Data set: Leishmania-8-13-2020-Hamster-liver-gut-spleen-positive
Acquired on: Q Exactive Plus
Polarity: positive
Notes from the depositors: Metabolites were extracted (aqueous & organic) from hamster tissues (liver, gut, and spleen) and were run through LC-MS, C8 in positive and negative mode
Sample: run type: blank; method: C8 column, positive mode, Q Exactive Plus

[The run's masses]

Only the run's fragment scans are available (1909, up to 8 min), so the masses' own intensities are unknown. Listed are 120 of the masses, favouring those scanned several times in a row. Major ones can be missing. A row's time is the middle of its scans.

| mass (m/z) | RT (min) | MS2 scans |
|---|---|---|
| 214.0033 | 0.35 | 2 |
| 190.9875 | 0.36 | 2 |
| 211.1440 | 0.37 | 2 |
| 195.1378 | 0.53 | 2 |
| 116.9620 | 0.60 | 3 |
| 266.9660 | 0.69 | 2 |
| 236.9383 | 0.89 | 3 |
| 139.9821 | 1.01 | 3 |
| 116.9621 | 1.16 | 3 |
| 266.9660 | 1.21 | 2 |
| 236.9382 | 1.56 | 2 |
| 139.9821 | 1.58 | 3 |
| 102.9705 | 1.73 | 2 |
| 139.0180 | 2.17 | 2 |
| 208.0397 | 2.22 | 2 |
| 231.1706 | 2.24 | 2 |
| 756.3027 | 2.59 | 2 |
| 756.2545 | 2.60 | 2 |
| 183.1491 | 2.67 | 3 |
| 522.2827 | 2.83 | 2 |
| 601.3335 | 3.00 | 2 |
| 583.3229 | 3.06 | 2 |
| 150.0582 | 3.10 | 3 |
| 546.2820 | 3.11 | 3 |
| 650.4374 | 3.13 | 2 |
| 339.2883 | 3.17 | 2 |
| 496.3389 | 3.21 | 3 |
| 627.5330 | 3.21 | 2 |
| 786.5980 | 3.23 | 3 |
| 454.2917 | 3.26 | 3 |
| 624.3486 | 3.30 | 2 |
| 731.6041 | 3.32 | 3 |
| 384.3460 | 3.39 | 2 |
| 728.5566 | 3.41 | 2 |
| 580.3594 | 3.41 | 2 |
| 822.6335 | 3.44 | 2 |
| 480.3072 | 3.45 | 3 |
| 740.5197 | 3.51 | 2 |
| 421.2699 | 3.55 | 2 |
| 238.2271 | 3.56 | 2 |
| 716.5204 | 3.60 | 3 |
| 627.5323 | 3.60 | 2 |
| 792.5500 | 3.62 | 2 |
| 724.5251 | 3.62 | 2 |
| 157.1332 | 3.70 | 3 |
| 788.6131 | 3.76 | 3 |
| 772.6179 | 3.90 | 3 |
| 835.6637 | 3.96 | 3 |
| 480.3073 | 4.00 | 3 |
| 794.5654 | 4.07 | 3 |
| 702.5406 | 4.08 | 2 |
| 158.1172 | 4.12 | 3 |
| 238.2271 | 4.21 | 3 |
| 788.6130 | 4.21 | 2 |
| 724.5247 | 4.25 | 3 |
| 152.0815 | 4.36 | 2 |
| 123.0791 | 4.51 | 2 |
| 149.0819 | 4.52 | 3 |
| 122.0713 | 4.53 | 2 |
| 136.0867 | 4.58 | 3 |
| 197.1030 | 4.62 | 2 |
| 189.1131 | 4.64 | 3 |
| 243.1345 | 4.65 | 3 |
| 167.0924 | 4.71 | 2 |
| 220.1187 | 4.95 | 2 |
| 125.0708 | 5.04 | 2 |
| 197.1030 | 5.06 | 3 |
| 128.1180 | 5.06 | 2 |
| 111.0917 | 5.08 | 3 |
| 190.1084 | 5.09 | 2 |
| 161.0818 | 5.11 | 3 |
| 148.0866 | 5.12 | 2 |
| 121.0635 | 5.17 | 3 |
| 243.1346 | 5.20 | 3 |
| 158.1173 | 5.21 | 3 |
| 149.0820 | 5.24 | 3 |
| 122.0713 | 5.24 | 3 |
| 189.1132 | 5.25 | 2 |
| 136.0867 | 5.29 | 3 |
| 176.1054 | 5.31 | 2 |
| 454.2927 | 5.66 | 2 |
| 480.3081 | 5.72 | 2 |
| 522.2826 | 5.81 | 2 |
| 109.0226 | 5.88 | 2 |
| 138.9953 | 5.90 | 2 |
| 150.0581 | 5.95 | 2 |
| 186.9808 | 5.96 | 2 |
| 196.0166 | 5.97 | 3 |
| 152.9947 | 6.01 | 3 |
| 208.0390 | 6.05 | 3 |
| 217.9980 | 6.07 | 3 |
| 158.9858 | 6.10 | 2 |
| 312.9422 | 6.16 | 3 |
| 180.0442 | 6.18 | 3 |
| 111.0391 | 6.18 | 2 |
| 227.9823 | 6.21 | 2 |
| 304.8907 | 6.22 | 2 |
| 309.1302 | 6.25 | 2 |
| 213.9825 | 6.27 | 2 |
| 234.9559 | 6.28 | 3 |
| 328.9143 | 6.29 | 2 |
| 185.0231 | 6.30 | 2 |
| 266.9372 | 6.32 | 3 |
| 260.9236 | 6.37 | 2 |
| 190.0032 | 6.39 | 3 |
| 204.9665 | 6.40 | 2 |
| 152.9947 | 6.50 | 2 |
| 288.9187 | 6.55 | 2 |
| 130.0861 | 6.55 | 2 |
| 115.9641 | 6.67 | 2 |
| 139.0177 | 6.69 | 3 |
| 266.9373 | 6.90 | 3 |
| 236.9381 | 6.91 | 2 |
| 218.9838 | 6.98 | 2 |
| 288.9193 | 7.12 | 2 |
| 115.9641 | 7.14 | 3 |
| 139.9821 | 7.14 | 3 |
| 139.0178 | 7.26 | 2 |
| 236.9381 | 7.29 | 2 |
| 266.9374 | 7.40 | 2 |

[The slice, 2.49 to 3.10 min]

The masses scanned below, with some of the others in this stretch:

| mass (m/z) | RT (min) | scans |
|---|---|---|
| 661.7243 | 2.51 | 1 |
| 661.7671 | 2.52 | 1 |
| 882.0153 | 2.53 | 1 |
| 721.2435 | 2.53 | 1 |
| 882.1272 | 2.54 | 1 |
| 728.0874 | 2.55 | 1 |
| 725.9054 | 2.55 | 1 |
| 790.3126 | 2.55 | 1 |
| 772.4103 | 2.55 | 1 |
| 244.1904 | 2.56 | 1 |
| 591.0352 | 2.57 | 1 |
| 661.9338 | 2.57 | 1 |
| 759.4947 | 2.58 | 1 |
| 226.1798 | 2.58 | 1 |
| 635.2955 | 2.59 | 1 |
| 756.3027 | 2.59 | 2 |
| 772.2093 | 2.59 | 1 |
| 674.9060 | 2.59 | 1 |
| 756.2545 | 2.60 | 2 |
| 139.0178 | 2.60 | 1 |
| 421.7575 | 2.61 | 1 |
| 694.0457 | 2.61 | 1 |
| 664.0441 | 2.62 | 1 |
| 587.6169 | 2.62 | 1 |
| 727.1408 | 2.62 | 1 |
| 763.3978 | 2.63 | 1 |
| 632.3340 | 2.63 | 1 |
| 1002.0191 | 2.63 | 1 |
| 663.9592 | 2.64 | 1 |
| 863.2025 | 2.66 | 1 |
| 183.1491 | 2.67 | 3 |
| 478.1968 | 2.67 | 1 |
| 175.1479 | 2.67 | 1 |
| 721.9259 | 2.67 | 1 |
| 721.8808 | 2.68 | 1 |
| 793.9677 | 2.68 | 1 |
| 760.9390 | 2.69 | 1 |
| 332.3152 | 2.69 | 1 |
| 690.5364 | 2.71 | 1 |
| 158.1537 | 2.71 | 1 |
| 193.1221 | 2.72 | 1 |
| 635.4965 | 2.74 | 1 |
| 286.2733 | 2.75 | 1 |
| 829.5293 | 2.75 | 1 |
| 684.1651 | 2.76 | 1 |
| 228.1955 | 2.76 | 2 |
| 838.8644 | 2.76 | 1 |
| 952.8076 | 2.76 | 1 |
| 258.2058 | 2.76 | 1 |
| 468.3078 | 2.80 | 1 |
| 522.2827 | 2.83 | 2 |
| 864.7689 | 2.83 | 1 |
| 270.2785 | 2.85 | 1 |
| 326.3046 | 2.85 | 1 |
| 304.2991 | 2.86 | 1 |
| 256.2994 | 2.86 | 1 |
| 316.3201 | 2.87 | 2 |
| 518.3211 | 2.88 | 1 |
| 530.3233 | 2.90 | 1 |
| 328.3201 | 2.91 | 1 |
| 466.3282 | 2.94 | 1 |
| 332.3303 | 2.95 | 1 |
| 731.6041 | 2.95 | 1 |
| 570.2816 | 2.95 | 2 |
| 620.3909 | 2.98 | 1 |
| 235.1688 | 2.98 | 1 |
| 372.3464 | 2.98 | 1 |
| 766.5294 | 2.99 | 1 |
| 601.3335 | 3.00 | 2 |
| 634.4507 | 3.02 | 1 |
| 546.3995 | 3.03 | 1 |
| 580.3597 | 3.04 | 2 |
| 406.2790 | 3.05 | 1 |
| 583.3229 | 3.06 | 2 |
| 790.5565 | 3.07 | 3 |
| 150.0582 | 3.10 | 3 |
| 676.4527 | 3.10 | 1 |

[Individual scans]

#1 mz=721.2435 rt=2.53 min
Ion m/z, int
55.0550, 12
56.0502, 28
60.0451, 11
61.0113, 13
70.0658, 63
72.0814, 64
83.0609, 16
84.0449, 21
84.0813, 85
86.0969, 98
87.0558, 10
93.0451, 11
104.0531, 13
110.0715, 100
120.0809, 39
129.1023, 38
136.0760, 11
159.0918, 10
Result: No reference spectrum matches. No formula scored well. Low-mass fragments fit 159.0918 C10H11N2+, 136.0760 C8H10NO+, 120.0809 C8H10N+, 110.0715 C5H8N3+, 93.0451 C5H5N2+, 87.0558 C3H7N2O+, 86.0969 C5H12N+, 84.0813 C5H10N+, 84.0449 C4H6NO+, 83.0609 C4H7N2+, 72.0814 C4H10N+, 70.0658 C4H8N+, 60.0451 C2H6NO+, 56.0502 C3H6N+, 55.0550 C4H7+. Possible markers: 120.0809 (phenylalanine immonium), 110.0715 (histidine immonium), 86.0969 (leucine or isoleucine immonium).

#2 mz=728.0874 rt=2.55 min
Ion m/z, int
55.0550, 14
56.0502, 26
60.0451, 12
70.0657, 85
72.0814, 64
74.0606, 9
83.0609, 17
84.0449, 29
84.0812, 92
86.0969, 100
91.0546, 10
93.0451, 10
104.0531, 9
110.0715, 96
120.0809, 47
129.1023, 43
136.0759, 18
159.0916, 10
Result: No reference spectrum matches. No formula scored well. Low-mass fragments fit 159.0916 C10H11N2+, 136.0759 C8H10NO+, 120.0809 C8H10N+, 110.0715 C5H8N3+, 93.0451 C5H5N2+, 91.0546 C7H7+, 86.0969 C5H12N+, 84.0812 C5H10N+, 84.0449 C4H6NO+, 83.0609 C4H7N2+, 74.0606 C3H8NO+, 72.0814 C4H10N+, 70.0657 C4H8N+, 60.0451 C2H6NO+, 56.0502 C3H6N+, 55.0550 C4H7+. Possible markers: 136.0759 (tyrosine immonium), 120.0809 (phenylalanine immonium), 110.0715 (histidine immonium).

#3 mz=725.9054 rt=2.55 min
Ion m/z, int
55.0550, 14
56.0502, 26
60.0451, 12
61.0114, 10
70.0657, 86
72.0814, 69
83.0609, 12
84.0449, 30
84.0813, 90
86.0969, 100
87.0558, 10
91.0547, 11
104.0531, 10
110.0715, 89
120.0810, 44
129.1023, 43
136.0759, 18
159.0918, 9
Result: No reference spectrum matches. No formula scored well. Low-mass fragments fit 159.0918 C10H11N2+, 136.0759 C8H10NO+, 120.0810 C8H10N+, 110.0715 C5H8N3+, 91.0547 C7H7+, 87.0558 C3H7N2O+, 86.0969 C5H12N+, 84.0813 C5H10N+, 84.0449 C4H6NO+, 83.0609 C4H7N2+, 72.0814 C4H10N+, 70.0657 C4H8N+, 60.0451 C2H6NO+, 56.0502 C3H6N+, 55.0550 C4H7+. Possible markers: 136.0759 (tyrosine immonium), 120.0810 (phenylalanine immonium), 110.0715 (histidine immonium).

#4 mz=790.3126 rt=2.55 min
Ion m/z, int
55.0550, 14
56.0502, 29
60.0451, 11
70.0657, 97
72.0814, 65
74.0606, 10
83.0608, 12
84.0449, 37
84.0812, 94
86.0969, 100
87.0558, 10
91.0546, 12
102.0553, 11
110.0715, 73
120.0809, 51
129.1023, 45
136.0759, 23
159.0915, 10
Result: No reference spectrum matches. No formula scored well. Low-mass fragments fit 159.0915 C10H11N2+, 136.0759 C8H10NO+, 120.0809 C8H10N+, 110.0715 C5H8N3+, 102.0553 C4H8NO2+, 91.0546 C7H7+, 87.0558 C3H7N2O+, 86.0969 C5H12N+, 84.0812 C5H10N+, 84.0449 C4H6NO+, 83.0608 C4H7N2+, 74.0606 C3H8NO+, 72.0814 C4H10N+, 70.0657 C4H8N+, 60.0451 C2H6NO+, 56.0502 C3H6N+, 55.0550 C4H7+. Possible markers: 136.0759 (tyrosine immonium), 120.0809 (phenylalanine immonium), 110.0715 (histidine immonium).

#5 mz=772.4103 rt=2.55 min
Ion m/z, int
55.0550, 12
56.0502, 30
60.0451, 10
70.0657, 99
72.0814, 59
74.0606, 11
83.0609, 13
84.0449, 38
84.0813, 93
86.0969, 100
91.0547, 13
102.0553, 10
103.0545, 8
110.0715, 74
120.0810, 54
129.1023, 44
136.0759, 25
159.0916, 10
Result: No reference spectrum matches. No formula scored well. Low-mass fragments fit 159.0916 C10H11N2+, 136.0759 C8H10NO+, 120.0810 C8H10N+, 110.0715 C5H8N3+, 103.0545 C8H7+, 102.0553 C4H8NO2+, 91.0547 C7H7+, 86.0969 C5H12N+, 84.0813 C5H10N+, 84.0449 C4H6NO+, 83.0609 C4H7N2+, 74.0606 C3H8NO+, 72.0814 C4H10N+, 70.0657 C4H8N+, 60.0451 C2H6NO+, 56.0502 C3H6N+, 55.0550 C4H7+. Possible markers: 136.0759 (tyrosine immonium), 120.0810 (phenylalanine immonium), 110.0715 (histidine immonium).

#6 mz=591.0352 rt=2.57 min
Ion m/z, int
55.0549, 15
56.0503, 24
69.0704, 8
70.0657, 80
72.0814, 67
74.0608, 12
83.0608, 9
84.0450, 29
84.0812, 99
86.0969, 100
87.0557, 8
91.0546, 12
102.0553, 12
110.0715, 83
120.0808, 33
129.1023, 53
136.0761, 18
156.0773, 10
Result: Ion formula probably C24H16BrN8O6+.

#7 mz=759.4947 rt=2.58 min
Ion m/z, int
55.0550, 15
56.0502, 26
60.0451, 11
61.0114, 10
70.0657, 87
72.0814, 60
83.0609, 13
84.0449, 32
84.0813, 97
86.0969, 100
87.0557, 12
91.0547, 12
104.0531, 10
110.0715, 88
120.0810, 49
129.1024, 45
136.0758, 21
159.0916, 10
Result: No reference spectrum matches. No formula scored well. Low-mass fragments fit 159.0916 C10H11N2+, 120.0810 C8H10N+, 110.0715 C5H8N3+, 91.0547 C7H7+, 87.0557 C3H7N2O+, 86.0969 C5H12N+, 84.0813 C5H10N+, 84.0449 C4H6NO+, 83.0609 C4H7N2+, 72.0814 C4H10N+, 70.0657 C4H8N+, 60.0451 C2H6NO+, 56.0502 C3H6N+, 55.0550 C4H7+. Possible markers: 120.0810 (phenylalanine immonium), 110.0715 (histidine immonium), 84.0813 (lysine or pipecolate immonium).

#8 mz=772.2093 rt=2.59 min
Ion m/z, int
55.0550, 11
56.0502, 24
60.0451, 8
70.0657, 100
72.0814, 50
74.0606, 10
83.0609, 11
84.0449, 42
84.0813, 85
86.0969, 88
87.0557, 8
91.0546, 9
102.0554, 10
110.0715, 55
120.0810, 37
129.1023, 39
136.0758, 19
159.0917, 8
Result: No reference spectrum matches. No formula scored well. Low-mass fragments fit 159.0917 C10H11N2+, 120.0810 C8H10N+, 110.0715 C5H8N3+, 102.0554 C4H8NO2+, 91.0546 C7H7+, 87.0557 C3H7N2O+, 86.0969 C5H12N+, 84.0813 C5H10N+, 84.0449 C4H6NO+, 83.0609 C4H7N2+, 74.0606 C3H8NO+, 72.0814 C4H10N+, 70.0657 C4H8N+, 60.0451 C2H6NO+, 56.0502 C3H6N+, 55.0550 C4H7+. Possible markers: 120.0810 (phenylalanine immonium), 110.0715 (histidine immonium), 84.0813 (lysine or pipecolate immonium).

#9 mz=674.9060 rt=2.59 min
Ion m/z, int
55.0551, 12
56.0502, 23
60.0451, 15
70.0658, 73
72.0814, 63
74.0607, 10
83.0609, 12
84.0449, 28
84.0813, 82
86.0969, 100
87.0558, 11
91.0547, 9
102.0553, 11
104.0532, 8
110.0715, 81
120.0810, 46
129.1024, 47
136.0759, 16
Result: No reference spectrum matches. No formula scored well. Low-mass fragments fit 136.0759 C8H10NO+, 120.0810 C8H10N+, 110.0715 C5H8N3+, 102.0553 C4H8NO2+, 91.0547 C7H7+, 87.0558 C3H7N2O+, 86.0969 C5H12N+, 84.0813 C5H10N+, 84.0449 C4H6NO+, 83.0609 C4H7N2+, 74.0607 C3H8NO+, 72.0814 C4H10N+, 70.0658 C4H8N+, 60.0451 C2H6NO+, 56.0502 C3H6N+, 55.0551 C4H7+. Possible markers: 136.0759 (tyrosine immonium), 120.0810 (phenylalanine immonium), 110.0715 (histidine immonium).

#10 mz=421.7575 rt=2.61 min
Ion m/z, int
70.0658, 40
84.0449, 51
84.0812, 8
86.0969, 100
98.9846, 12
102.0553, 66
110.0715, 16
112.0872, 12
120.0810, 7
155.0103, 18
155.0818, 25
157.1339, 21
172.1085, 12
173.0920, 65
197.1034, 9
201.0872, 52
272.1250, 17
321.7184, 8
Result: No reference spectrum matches. No formula scored well. Low-mass fragments fit 173.0920 C7H13N2O3+, 172.1085 C7H14N3O2+, 157.1339 C8H17N2O+, 155.0818 C7H11N2O2+, 120.0810 C8H10N+, 112.0872 C5H10N3+, 110.0715 C5H8N3+, 102.0553 C4H8NO2+, 86.0969 C5H12N+, 84.0812 C5H10N+, 84.0449 C4H6NO+, 70.0658 C4H8N+. Possible markers: 110.0715 (histidine immonium), 86.0969 (leucine or isoleucine immonium), 84.0449 (glutamate or glutamine fragment).

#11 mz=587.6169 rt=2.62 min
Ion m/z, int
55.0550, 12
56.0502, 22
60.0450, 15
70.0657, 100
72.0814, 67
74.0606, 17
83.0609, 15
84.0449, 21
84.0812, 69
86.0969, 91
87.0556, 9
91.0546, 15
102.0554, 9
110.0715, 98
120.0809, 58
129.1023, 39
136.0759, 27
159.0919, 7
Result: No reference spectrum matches. No formula scored well. Low-mass fragments fit 159.0919 C10H11N2+, 136.0759 C8H10NO+, 120.0809 C8H10N+, 110.0715 C5H8N3+, 102.0554 C4H8NO2+, 91.0546 C7H7+, 87.0556 C3H7N2O+, 86.0969 C5H12N+, 84.0812 C5H10N+, 84.0449 C4H6NO+, 83.0609 C4H7N2+, 74.0606 C3H8NO+, 72.0814 C4H10N+, 70.0657 C4H8N+, 60.0450 C2H6NO+, 56.0502 C3H6N+, 55.0550 C4H7+. Possible markers: 136.0759 (tyrosine immonium), 120.0809 (phenylalanine immonium), 110.0715 (histidine immonium).

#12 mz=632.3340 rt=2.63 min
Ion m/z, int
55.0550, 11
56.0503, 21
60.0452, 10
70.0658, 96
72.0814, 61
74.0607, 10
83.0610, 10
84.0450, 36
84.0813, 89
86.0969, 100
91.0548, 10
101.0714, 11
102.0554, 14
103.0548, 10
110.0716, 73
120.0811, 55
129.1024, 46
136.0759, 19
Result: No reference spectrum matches. No formula scored well. Low-mass fragments fit 136.0759 C8H10NO+, 120.0811 C8H10N+, 110.0716 C5H8N3+, 103.0548 C8H7+, 102.0554 C4H8NO2+, 101.0714 C4H9N2O+, 91.0548 C7H7+, 86.0969 C5H12N+, 84.0813 C5H10N+, 84.0450 C4H6NO+, 83.0610 C4H7N2+, 74.0607 C3H8NO+, 72.0814 C4H10N+, 70.0658 C4H8N+, 60.0452 C2H6NO+, 56.0503 C3H6N+, 55.0550 C4H7+. Possible markers: 136.0759 (tyrosine immonium), 120.0811 (phenylalanine immonium), 110.0716 (histidine immonium).

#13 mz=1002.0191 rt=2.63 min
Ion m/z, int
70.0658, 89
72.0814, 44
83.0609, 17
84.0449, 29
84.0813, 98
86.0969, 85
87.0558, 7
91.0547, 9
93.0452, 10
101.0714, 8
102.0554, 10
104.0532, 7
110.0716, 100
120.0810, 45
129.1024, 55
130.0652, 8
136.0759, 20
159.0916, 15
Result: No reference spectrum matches. No formula scored well. Low-mass fragments fit 159.0916 C10H11N2+, 136.0759 C8H10NO+, 130.0652 C9H8N+, 120.0810 C8H10N+, 110.0716 C5H8N3+, 102.0554 C4H8NO2+, 101.0714 C4H9N2O+, 93.0452 C5H5N2+, 91.0547 C7H7+, 87.0558 C3H7N2O+, 86.0969 C5H12N+, 84.0813 C5H10N+, 84.0449 C4H6NO+, 83.0609 C4H7N2+, 72.0814 C4H10N+, 70.0658 C4H8N+. Possible markers: 136.0759 (tyrosine immonium), 120.0810 (phenylalanine immonium), 110.0716 (histidine immonium).

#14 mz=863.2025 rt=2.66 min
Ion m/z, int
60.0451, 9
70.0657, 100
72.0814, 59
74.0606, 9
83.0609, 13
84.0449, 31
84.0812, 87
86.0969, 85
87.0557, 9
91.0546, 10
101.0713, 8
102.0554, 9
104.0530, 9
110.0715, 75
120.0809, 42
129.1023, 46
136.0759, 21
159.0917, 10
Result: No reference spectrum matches. No formula scored well. Low-mass fragments fit 159.0917 C10H11N2+, 136.0759 C8H10NO+, 120.0809 C8H10N+, 110.0715 C5H8N3+, 102.0554 C4H8NO2+, 101.0713 C4H9N2O+, 91.0546 C7H7+, 87.0557 C3H7N2O+, 86.0969 C5H12N+, 84.0812 C5H10N+, 84.0449 C4H6NO+, 83.0609 C4H7N2+, 74.0606 C3H8NO+, 72.0814 C4H10N+, 70.0657 C4H8N+, 60.0451 C2H6NO+. Possible markers: 136.0759 (tyrosine immonium), 120.0809 (phenylalanine immonium), 110.0715 (histidine immonium).

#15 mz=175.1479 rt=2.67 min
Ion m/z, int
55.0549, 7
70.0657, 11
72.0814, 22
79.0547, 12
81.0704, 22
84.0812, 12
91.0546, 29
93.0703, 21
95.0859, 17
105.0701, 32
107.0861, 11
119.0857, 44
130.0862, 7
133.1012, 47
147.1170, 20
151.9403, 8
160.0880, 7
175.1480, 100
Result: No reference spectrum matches. No formula scored well. Precursor loses C2H4 to 147.1170, C3H6 to 133.1012, C4H8 to 119.0857, C5H8 to 107.0861. Low-mass fragments fit 147.1170 C11H15+, 133.1012 C10H13+, 119.0857 C9H11+, 107.0861 C8H11+, 105.0701 C8H9+, 95.0859 C7H11+, 93.0703 C7H9+, 91.0546 C7H7+, 81.0704 C6H9+, 79.0547 C6H7+, 55.0549 C4H7+. Possible markers: 91.0546 (benzyl or tropylium).

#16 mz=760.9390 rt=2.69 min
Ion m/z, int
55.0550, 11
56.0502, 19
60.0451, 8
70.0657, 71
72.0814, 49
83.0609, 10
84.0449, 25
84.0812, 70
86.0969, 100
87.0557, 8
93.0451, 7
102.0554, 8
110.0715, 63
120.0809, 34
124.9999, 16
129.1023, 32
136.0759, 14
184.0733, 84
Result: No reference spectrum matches. No formula scored well. Low-mass fragments fit 136.0759 C8H10NO+, 120.0809 C8H10N+, 110.0715 C5H8N3+, 102.0554 C4H8NO2+, 93.0451 C5H5N2+, 87.0557 C3H7N2O+, 86.0969 C5H12N+, 84.0812 C5H10N+, 84.0449 C4H6NO+, 83.0609 C4H7N2+, 72.0814 C4H10N+, 70.0657 C4H8N+, 60.0451 C2H6NO+, 56.0502 C3H6N+, 55.0550 C4H7+. Possible markers: 120.0809 (phenylalanine immonium), 110.0715 (histidine immonium), 84.0812 (lysine or pipecolate immonium).

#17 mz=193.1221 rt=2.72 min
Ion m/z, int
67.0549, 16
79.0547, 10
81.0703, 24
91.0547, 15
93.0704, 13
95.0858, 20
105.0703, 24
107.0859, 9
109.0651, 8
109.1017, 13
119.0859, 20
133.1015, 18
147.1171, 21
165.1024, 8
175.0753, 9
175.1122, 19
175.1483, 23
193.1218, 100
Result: Ion formula C12H17O2+; adduct and structure open. (p = 0.98).
Assigned peaks:
  67.0549: C5H7+
  79.0547: C6H7+
  81.0703: C6H9+
  91.0547: C7H7+
  93.0704: C7H9+
  95.0858: C7H11+
  105.0703: C8H9+
  107.0859: C8H11+
  109.0651: C7H9O+
  109.1017: C8H13+
  119.0859: C9H11+
  133.1015: C10H13+
  147.1171: C11H15+
  175.1122: C12H15O+
  193.1218: C12H17O2+ precursor

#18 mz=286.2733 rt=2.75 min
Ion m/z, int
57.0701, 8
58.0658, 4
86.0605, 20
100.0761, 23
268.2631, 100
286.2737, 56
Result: Ion C17H36NO2+, likely [M+H]+ of C17H35NO2; structure open.

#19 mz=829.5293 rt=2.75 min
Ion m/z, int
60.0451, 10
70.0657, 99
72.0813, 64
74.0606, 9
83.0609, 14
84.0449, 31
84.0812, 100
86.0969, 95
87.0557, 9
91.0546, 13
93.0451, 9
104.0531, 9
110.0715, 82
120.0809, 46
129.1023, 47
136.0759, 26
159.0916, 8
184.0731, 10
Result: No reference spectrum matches. No formula scored well. Low-mass fragments fit 159.0916 C10H11N2+, 136.0759 C8H10NO+, 120.0809 C8H10N+, 110.0715 C5H8N3+, 93.0451 C5H5N2+, 91.0546 C7H7+, 87.0557 C3H7N2O+, 86.0969 C5H12N+, 84.0812 C5H10N+, 84.0449 C4H6NO+, 83.0609 C4H7N2+, 74.0606 C3H8NO+, 72.0813 C4H10N+, 70.0657 C4H8N+, 60.0451 C2H6NO+. Possible markers: 136.0759 (tyrosine immonium), 120.0809 (phenylalanine immonium), 110.0715 (histidine immonium).

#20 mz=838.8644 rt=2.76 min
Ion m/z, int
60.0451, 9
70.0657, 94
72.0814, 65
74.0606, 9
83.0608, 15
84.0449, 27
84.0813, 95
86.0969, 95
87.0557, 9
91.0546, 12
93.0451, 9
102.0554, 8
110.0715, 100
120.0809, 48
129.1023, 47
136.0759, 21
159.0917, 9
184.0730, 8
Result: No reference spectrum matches. No formula scored well. Low-mass fragments fit 159.0917 C10H11N2+, 136.0759 C8H10NO+, 120.0809 C8H10N+, 110.0715 C5H8N3+, 102.0554 C4H8NO2+, 93.0451 C5H5N2+, 91.0546 C7H7+, 87.0557 C3H7N2O+, 86.0969 C5H12N+, 84.0813 C5H10N+, 84.0449 C4H6NO+, 83.0608 C4H7N2+, 74.0606 C3H8NO+, 72.0814 C4H10N+, 70.0657 C4H8N+, 60.0451 C2H6NO+. Possible markers: 136.0759 (tyrosine immonium), 120.0809 (phenylalanine immonium), 110.0715 (histidine immonium).

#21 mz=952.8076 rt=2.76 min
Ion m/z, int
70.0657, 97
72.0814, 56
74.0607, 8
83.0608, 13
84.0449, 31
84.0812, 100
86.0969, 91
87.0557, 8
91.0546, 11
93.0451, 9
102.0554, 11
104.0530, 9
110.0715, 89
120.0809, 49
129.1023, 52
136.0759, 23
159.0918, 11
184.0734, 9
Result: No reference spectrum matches. No formula scored well. Low-mass fragments fit 159.0918 C10H11N2+, 136.0759 C8H10NO+, 120.0809 C8H10N+, 110.0715 C5H8N3+, 102.0554 C4H8NO2+, 93.0451 C5H5N2+, 91.0546 C7H7+, 87.0557 C3H7N2O+, 86.0969 C5H12N+, 84.0812 C5H10N+, 84.0449 C4H6NO+, 83.0608 C4H7N2+, 74.0607 C3H8NO+, 72.0814 C4H10N+, 70.0657 C4H8N+. Possible markers: 136.0759 (tyrosine immonium), 120.0809 (phenylalanine immonium), 110.0715 (histidine immonium).

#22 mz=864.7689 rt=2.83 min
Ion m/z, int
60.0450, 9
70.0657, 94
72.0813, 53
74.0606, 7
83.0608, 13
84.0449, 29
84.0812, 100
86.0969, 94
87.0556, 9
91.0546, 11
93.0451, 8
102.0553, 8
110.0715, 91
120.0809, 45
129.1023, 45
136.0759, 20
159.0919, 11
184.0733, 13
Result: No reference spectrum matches. No formula scored well. Low-mass fragments fit 159.0919 C10H11N2+, 136.0759 C8H10NO+, 120.0809 C8H10N+, 110.0715 C5H8N3+, 102.0553 C4H8NO2+, 93.0451 C5H5N2+, 91.0546 C7H7+, 87.0556 C3H7N2O+, 86.0969 C5H12N+, 84.0812 C5H10N+, 84.0449 C4H6NO+, 83.0608 C4H7N2+, 74.0606 C3H8NO+, 72.0813 C4H10N+, 70.0657 C4H8N+, 60.0450 C2H6NO+. Possible markers: 136.0759 (tyrosine immonium), 120.0809 (phenylalanine immonium), 110.0715 (histidine immonium).

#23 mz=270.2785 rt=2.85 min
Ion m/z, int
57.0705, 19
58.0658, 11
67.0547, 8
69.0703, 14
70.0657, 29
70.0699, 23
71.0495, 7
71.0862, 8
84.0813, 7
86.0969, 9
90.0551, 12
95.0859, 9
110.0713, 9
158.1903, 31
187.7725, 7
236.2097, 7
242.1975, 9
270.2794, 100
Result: Ion formula C17H36NO+; adduct and structure open. (p = 0.98).
Assigned peaks:
  57.0705: C4H9+
  58.0658: C3H8N+
  67.0547: C5H7+
  69.0703: C5H9+
  70.0657: C4H8N+
  71.0495: C4H7O+
  71.0862: C5H11+
  84.0813: C5H10N+
  86.0969: C5H12N+
  95.0859: C7H11+
  158.1903: C10H24N+
  270.2794: C17H36NO+ precursor

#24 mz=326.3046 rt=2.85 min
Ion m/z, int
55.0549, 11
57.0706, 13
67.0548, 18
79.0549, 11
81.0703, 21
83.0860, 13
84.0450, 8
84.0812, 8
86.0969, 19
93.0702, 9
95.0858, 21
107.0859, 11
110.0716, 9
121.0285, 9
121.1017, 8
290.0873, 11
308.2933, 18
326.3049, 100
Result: Ion formula C20H40NO2+; adduct and structure open. (p = 1.00).
Assigned peaks:
  55.0549: C4H7+
  57.0706: C4H9+
  67.0548: C5H7+
  79.0549: C6H7+
  81.0703: C6H9+
  83.0860: C6H11+
  84.0450: C4H6NO+
  84.0812: C5H10N+
  86.0969: C5H12N+
  93.0702: C7H9+
  95.0858: C7H11+
  107.0859: C8H11+
  121.1017: C9H13+
  326.3049: C20H40NO2+ precursor

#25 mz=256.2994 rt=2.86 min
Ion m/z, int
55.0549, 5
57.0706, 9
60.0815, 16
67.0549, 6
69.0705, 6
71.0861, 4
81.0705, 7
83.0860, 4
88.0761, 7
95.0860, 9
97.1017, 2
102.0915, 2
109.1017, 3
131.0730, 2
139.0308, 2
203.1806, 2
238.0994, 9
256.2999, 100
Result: Ion formula C17H38N+; adduct and structure open.

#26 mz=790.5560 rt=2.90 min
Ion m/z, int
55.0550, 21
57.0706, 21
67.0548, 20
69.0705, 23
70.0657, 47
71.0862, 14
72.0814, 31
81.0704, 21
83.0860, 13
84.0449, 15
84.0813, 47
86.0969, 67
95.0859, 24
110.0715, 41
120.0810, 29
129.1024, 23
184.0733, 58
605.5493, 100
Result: [M+H]+ of PS 36:1, C42H80NO10P (rule-based lipid annotation).
Assigned peaks:
  55.0550: C4H7+
  57.0706: C4H9+
  67.0548: C5H7+
  69.0705: C5H9+
  70.0657: C4H8N+
  71.0862: C5H11+
  72.0814: C4H10N+
  81.0704: C6H9+
  83.0860: C6H11+
  84.0449: C4H6NO+
  84.0813: C5H10N+
  95.0859: C7H11+
  120.0810: C8H10N+

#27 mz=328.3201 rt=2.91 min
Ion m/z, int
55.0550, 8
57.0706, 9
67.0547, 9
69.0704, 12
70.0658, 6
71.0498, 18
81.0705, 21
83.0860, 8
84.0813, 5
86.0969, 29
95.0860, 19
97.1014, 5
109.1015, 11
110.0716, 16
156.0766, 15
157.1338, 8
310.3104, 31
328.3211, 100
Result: Ion formula C20H42NO2+; adduct and structure open. (p = 0.99).
Assigned peaks:
  55.0550: C4H7+
  57.0706: C4H9+
  67.0547: C5H7+
  69.0704: C5H9+
  70.0658: C4H8N+
  71.0498: C4H7O+
  81.0705: C6H9+
  83.0860: C6H11+
  84.0813: C5H10N+
  86.0969: C5H12N+
  95.0860: C7H11+
  97.1014: C7H13+
  109.1015: C8H13+
  310.3104: C20H40NO+
  328.3211: C20H42NO2+ precursor
Candidates for C20H41NO2 [M+H]+, with the chance of each:
  6-(13-hydroxytetradecyl)-2-methylpiperidin-3-ol, CC(O)CCCCCCCCCCCCC1CCC(O)C(C)N1, p=0.20
  none of these, p=0.80

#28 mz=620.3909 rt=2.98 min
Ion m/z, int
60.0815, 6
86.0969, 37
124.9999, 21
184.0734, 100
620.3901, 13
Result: Ion formula C31H59NO9P+; adduct and structure open. (p = 0.99). Class: Glycerophospholipids.
Assigned peaks:
  60.0815: C3H10N+
  86.0969: C5H12N+
  124.9999: C2H6O4P+
  184.0734: C5H15NO4P+
  620.3901: C31H59NO9P+ precursor

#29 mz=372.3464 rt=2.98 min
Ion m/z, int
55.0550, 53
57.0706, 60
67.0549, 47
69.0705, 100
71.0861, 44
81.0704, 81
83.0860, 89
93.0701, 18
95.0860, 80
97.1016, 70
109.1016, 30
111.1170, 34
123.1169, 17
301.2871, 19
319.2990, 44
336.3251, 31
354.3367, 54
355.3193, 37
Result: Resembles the [M+H]+ spectrum of FA 22:1 amide (m/z 338.3417); the precursor differs by +H2O2. 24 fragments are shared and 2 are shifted. So [M+H]+ of C22H45NO3. Treat the relationship as a lead only.
Assigned peaks:
  55.0550: C4H7+
  57.0706: C4H9+
  67.0549: C5H7+
  69.0705: C5H9+
  71.0861: C5H11+
  81.0704: C6H9+
  83.0860: C6H11+
  93.0701: C7H9+
  95.0860: C7H11+
  97.1016: C7H13+
  109.1016: C8H13+
  111.1170: C8H15+
  123.1169: C9H15+

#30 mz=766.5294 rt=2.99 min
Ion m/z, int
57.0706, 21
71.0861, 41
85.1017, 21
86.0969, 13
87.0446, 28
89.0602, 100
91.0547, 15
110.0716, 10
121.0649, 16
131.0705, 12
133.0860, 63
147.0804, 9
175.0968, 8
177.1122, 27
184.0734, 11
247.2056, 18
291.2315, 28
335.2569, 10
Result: Ion formula C39H76NO13+; adduct and structure open. (p = 0.93).
Assigned peaks:
  57.0706: C4H9+
  71.0861: C5H11+
  85.1017: C6H13+
  87.0446: C4H7O2+
  89.0602: C4H9O2+
  91.0547: C7H7+
  121.0649: C8H9O+
  131.0705: C6H11O3+
  133.0860: C6H13O3+
  147.0804: C10H11O+
  175.0968: C8H15O4+
  177.1122: C8H17O4+
  247.2056: C17H27O+
  291.2315: C19H31O2+

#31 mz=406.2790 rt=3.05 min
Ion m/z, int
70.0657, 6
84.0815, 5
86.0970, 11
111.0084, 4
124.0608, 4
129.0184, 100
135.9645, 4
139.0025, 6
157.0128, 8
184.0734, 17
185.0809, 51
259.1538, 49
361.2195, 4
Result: Ion C20H40NO7+, likely [M+NH4]+ of C20H36O7; structure open. (p = 0.98).
Assigned peaks:
  111.0084: C5H3O3+
  129.0184: C5H5O4+
  157.0128: C6H5O5+
  185.0809: C9H13O4+
  259.1538: C13H23O5+
Candidates for C20H36O7 [M+NH4]+, with the chance of each:
  CCCCCCOC(=O)C(O)(CC(=O)OCCCC)CC(=O)OCCCC, p=0.28
  CCCCCCOC(=O)CC(O)(CC(=O)OCCCC)C(=O)OCCCC (in silico), p=0.15
  tributyl 2-ethoxypropane-1,2,3-tricarboxylate, CCCCOC(=O)CC(CC(=O)OCCCC)(OCC)C(=O)OCCCC, p=0.04
  none of these, p=0.53

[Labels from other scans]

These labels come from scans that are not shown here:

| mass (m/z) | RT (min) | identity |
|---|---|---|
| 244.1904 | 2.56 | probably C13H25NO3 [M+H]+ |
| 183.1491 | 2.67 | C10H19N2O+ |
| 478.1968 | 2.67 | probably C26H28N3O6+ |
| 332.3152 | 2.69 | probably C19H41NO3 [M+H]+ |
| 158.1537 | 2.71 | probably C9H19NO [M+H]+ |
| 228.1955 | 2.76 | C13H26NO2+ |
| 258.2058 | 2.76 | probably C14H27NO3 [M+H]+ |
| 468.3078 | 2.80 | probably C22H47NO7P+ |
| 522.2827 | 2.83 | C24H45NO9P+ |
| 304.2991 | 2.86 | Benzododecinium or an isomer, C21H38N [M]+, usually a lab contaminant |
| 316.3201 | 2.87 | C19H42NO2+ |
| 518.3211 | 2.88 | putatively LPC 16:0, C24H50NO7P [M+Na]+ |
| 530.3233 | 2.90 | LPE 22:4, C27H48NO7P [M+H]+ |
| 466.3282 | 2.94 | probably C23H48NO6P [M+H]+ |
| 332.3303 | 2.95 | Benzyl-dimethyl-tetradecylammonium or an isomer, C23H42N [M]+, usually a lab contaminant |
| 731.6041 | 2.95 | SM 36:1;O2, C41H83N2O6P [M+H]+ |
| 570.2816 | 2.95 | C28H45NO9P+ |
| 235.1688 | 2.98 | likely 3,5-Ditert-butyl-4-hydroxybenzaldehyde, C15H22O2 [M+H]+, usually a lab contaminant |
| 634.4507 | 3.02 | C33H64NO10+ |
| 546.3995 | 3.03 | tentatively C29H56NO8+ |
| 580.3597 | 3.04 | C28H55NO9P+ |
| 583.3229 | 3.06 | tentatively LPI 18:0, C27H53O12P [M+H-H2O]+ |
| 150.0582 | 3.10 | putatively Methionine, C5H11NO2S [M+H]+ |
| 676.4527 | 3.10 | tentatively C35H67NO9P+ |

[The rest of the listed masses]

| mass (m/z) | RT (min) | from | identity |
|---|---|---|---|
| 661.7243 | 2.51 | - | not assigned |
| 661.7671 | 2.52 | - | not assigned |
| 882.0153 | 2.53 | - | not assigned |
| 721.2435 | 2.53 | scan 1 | not assigned |
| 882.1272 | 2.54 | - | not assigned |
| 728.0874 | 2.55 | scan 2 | not assigned |
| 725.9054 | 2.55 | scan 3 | not assigned |
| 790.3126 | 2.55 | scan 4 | not assigned |
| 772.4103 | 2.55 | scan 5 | not assigned |
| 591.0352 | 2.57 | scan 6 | tentatively C24H16BrN8O6+ |
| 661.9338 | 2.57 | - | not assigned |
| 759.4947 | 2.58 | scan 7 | not assigned |
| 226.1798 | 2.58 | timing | probably [M+H-H2O]+ of the molecule that gives 244.1904 (C13H25NO3) |
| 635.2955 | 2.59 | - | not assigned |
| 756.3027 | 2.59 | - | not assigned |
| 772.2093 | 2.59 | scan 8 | not assigned |
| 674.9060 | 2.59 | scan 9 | not assigned |
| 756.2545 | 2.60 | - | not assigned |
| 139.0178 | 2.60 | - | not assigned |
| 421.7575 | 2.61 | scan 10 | not assigned |
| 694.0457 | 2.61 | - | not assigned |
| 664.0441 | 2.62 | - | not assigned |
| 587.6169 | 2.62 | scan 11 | not assigned |
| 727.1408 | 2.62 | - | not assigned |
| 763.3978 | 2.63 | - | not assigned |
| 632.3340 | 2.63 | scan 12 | not assigned |
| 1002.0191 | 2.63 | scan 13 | not assigned |
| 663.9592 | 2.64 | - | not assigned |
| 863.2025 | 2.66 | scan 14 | not assigned |
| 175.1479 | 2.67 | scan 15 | not assigned |
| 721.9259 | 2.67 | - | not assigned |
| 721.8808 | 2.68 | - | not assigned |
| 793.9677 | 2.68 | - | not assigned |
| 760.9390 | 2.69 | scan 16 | not assigned |
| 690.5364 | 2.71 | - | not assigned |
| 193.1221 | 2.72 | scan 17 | C12H17O2+ |
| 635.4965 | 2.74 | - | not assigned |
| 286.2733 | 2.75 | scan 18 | probably C17H35NO2 [M+H]+ |
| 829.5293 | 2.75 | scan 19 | not assigned |
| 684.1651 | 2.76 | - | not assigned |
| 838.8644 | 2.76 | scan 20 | not assigned |
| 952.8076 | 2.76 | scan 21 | not assigned |
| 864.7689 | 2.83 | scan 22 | not assigned |
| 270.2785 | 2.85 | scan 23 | C17H36NO+ |
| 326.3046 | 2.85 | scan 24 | C20H40NO2+ |
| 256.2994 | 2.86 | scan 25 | probably C17H38N+ |
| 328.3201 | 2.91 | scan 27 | C20H42NO2+ |
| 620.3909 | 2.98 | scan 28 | C31H59NO9P+ |
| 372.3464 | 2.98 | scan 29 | probably C22H45NO3 [M+H]+ |
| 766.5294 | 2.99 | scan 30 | C39H76NO13+ |
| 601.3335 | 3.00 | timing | probably [M+H]+ of the molecule that gives 583.3229 (tentatively LPI 18:0) |
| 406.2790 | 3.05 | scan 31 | probably C20H36O7 [M+NH4]+ |
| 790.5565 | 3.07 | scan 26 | PS 36:1, C42H80NO10P [M+H]+ |

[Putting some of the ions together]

- At 2.56 min, 2 masses probably come from one molecule, C13H25NO3: 244.1904 [M+H]+ and 226.1798 [M+H-H2O]+.
- At 3.06 min, 2 masses probably come from one molecule, tentatively LPI 18:0 (C27H53O12P): 583.3229 [M+H-H2O]+ and 601.3335 [M+H]+.